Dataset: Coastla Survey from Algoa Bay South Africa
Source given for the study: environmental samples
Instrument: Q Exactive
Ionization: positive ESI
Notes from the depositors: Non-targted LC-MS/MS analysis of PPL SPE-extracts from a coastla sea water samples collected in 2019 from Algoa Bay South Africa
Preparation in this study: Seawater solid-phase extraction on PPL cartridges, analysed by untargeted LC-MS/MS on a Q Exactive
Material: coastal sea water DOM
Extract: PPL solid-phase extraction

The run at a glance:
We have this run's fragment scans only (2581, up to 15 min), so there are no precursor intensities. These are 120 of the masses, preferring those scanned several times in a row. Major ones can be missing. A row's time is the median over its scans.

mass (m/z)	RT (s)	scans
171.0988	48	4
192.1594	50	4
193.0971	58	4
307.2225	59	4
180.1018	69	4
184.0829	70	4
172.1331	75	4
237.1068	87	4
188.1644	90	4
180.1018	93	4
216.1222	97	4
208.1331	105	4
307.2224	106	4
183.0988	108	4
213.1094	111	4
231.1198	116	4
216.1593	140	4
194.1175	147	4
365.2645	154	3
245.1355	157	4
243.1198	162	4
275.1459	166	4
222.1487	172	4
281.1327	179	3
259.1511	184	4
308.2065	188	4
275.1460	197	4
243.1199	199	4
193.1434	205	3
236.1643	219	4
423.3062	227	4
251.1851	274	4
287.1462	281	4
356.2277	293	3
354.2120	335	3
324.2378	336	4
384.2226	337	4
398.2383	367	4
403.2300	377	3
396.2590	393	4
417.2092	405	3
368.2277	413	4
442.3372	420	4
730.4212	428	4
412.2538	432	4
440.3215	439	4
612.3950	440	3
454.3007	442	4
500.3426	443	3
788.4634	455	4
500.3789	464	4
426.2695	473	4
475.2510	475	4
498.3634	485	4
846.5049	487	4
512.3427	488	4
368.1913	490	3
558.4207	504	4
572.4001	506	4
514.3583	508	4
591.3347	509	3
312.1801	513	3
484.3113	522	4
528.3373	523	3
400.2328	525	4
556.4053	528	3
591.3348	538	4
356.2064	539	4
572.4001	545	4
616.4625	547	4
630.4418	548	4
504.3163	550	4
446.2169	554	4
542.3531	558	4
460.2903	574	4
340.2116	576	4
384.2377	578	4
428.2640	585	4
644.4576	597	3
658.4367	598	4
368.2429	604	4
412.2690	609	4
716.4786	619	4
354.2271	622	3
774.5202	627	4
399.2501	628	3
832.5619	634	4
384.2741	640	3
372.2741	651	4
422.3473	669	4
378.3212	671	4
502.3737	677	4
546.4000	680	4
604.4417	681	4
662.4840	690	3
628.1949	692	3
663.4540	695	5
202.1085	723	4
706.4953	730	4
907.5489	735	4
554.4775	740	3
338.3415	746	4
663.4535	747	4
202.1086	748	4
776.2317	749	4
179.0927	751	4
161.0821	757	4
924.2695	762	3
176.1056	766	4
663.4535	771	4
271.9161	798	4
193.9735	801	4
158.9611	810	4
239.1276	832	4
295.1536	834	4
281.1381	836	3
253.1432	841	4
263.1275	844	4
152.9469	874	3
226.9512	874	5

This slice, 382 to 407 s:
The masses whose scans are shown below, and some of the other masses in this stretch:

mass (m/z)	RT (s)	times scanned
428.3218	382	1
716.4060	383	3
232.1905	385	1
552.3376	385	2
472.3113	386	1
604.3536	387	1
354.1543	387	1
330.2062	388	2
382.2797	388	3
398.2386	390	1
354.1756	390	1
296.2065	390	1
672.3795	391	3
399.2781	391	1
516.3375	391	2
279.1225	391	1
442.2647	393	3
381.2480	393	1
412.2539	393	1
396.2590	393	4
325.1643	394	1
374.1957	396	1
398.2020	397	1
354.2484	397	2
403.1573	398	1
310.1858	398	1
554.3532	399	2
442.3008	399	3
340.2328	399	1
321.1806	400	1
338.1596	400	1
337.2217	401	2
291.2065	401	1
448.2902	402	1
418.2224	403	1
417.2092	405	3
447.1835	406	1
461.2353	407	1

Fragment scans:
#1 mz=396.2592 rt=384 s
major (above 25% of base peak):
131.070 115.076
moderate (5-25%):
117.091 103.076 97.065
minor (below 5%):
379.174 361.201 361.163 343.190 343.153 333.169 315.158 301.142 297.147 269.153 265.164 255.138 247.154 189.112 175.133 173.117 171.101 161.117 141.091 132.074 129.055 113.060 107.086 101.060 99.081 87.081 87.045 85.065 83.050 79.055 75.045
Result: Fragment formulas: 131.070 C6H11O3+, 117.091 C6H13O2+, 115.076 C6H11O2+, 97.065 C6H9O+. Ion formula probably C18H38NO8+. Confidence 0.65.

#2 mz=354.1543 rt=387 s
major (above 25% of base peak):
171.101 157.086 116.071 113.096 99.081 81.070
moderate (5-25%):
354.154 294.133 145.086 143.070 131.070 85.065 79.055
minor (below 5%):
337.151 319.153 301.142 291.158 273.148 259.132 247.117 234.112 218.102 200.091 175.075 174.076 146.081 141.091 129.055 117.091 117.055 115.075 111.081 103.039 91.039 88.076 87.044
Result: Fragment formulas: 171.101 C9H15O3+, 157.086 C8H13O3+, 116.071 C5H10NO2+, 113.096 C7H13O+, 99.081 C6H11O+, 81.070 C6H9+. Likely formula C17H23NO7 ([M+H]+, ion C17H24NO7+). Confidence 0.75.

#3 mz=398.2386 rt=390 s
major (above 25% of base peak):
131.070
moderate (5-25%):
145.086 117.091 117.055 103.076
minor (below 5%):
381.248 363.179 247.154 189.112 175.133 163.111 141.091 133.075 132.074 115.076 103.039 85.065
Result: Fragments: 131.070 C6H11O3+, 117.055 C5H9O3+. Likely formula C17H32O9 ([M+NH4]+, ion C17H36NO9+). Confidence 0.75. Class: Carboxylic acids and derivatives.

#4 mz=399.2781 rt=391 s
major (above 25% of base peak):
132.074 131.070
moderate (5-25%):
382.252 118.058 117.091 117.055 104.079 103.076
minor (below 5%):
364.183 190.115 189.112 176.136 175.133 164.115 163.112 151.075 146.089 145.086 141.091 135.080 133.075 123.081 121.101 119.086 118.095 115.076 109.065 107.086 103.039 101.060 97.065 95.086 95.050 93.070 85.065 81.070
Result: Likely formula C18H36O8 ([M+NH4]+, ion C18H40NO8+). The selected precursor is its M+1 isotope peak. Confidence 0.73.

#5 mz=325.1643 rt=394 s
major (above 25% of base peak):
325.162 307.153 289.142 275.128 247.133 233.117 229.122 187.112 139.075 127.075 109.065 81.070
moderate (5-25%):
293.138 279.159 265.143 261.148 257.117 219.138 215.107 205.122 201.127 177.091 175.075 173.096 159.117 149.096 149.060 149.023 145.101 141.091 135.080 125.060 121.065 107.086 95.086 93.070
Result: Likely formula C17H24O6 ([M+H]+, ion C17H25O6+). Confidence 0.86.

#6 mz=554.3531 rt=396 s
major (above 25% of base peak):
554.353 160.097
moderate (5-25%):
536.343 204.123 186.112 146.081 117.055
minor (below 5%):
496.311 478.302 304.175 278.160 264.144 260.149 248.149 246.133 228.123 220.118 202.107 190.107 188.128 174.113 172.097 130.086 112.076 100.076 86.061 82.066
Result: Fragment formulas: 536.343 C26H50NO10+, 204.123 C9H18NO4+, 186.112 C9H16NO3+, 160.097 C7H14NO3+, 146.081 C6H12NO3+, 117.055 C5H9O3+. Likely formula C26H51NO11 ([M+H]+, ion C26H52NO11+). Confidence 0.87.

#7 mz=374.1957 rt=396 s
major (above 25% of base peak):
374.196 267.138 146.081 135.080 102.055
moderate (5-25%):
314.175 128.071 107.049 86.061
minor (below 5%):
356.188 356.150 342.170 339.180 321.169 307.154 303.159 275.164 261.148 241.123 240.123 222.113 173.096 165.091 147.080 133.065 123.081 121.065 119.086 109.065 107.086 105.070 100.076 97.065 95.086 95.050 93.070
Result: Likely formula C21H27NO5 ([M+H]+, ion C21H28NO5+). Confidence 0.99.

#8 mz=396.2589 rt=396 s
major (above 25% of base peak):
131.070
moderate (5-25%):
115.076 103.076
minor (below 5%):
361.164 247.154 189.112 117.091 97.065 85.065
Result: Ion formula probably C18H38NO8+. Confidence 0.65.

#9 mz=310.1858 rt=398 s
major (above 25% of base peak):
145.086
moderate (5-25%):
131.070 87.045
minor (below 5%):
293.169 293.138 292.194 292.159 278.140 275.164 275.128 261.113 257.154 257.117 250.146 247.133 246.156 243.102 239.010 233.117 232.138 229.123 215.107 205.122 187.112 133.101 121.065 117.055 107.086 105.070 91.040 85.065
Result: Likely formula C13H24O7 ([M+NH4]+, ion C13H28NO7+). Confidence 0.97.

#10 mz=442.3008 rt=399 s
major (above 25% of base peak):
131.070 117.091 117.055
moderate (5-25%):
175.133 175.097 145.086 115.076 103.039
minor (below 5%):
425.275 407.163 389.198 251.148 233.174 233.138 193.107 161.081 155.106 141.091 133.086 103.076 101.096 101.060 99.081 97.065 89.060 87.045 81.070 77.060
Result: Likely formula C20H40O9 ([M+NH4]+, ion C20H44NO9+). Confidence 0.92.

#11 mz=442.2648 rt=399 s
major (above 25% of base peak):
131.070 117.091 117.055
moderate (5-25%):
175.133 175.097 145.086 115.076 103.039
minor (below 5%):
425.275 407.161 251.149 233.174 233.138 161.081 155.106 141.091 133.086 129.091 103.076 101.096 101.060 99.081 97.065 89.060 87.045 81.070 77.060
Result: Likely formula C19H36O10 ([M+NH4]+, ion C19H40NO10+). Confidence 0.90.

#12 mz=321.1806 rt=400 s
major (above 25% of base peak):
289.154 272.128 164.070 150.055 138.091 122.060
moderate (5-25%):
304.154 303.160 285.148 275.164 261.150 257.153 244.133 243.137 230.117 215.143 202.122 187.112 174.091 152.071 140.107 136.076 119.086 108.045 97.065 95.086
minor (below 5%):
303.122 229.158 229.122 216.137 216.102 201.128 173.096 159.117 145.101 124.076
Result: The ion is C17H25N2O4+. Confidence 0.99.

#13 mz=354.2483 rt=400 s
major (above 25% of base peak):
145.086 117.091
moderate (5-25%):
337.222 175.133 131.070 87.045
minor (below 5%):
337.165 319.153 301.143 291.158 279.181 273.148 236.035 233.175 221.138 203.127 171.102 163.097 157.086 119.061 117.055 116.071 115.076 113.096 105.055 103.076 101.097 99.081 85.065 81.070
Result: Likely formula C16H32O7 ([M+NH4]+, ion C16H36NO7+). Confidence 0.86.

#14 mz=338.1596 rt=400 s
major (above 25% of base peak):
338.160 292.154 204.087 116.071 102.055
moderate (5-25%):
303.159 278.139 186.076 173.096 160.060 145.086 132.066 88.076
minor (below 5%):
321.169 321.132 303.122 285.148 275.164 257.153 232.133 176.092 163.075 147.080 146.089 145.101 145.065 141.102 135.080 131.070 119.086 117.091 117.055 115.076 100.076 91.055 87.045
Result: The ion is C17H24NO6+. Confidence 1.00. Class: Carboxylic acids and derivatives.

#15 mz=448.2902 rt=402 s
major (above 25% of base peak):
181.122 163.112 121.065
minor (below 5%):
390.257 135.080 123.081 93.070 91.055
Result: Formula only (level 4): ion C22H42NO8+; adduct uncertain.

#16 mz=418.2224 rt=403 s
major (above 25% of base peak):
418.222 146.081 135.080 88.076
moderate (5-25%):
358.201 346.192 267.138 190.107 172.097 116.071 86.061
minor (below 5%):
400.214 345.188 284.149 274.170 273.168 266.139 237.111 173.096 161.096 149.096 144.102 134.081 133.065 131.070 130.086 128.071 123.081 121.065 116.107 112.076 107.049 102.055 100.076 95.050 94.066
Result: The ion is C23H32NO6+. Confidence 0.99.

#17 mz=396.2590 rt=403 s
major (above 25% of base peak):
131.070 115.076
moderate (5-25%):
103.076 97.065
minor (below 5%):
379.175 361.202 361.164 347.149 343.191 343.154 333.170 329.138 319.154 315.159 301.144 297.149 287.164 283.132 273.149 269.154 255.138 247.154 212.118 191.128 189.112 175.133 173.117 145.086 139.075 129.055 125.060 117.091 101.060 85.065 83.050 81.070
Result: Ion formula probably C18H38NO8+. Confidence 0.53.

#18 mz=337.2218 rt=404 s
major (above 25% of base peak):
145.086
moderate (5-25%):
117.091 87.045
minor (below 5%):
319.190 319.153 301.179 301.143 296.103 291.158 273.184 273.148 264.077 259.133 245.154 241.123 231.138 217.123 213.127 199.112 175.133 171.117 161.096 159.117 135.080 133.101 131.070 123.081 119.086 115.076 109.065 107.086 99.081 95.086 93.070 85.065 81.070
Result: Appears at about the same time as scan 13, and together they fit one molecule, C16H32O7, as [M+NH4]+ there and [M+H]+ here. So this ion is probably C16H33O7+.

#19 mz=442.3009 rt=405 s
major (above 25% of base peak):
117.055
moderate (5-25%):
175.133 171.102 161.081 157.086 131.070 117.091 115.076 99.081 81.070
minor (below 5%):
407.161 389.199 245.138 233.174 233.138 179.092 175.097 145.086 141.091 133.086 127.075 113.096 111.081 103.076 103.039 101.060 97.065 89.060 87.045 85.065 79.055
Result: Likely formula C20H40O9 ([M+NH4]+, ion C20H44NO9+). Confidence 0.89.

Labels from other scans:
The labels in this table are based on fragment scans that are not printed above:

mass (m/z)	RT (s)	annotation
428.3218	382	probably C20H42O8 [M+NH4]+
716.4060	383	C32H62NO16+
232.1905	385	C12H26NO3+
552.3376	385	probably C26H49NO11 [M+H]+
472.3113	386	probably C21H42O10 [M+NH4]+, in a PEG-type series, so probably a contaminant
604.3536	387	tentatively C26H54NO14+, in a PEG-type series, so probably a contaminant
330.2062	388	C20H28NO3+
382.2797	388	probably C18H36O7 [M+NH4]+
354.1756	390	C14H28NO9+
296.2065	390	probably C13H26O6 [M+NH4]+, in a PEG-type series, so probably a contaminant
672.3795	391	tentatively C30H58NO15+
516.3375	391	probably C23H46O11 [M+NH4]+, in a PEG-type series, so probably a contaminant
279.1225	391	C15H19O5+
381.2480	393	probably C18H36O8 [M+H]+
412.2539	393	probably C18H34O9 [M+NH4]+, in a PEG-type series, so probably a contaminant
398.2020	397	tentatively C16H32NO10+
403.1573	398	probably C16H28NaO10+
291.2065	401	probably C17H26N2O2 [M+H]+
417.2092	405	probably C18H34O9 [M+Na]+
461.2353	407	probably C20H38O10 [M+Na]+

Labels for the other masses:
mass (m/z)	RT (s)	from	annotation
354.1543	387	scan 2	probably C17H23NO7 [M+H]+
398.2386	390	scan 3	probably C17H32O9 [M+NH4]+, in a PEG-type series, so probably a contaminant
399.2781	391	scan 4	perhaps an isotope peak of C18H40NO8+
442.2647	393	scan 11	probably C19H36O10 [M+NH4]+, in a PEG-type series, so probably a contaminant
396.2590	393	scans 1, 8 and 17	tentatively C18H38NO8+
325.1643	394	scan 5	probably C17H24O6 [M+H]+
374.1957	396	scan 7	probably C21H27NO5 [M+H]+
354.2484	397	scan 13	probably C16H32O7 [M+NH4]+
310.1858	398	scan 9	probably C13H24O7 [M+NH4]+, in a PEG-type series, so probably a contaminant
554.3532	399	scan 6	probably C26H51NO11 [M+H]+
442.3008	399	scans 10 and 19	probably C20H40O9 [M+NH4]+
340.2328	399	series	probably an ethoxylated polymer, in a series with steps of C2H4O
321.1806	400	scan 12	C17H25N2O4+
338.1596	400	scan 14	C17H24NO6+
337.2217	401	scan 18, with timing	probably [M+H]+ of the molecule that gives 354.2484 (C16H32O7)
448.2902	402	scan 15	C22H42NO8+
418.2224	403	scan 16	C23H32NO6+
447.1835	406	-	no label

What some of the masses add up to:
- At 397 s, 2 masses probably come from one molecule, C16H32O7: 354.2484 [M+NH4]+ and 337.2217 [M+H]+.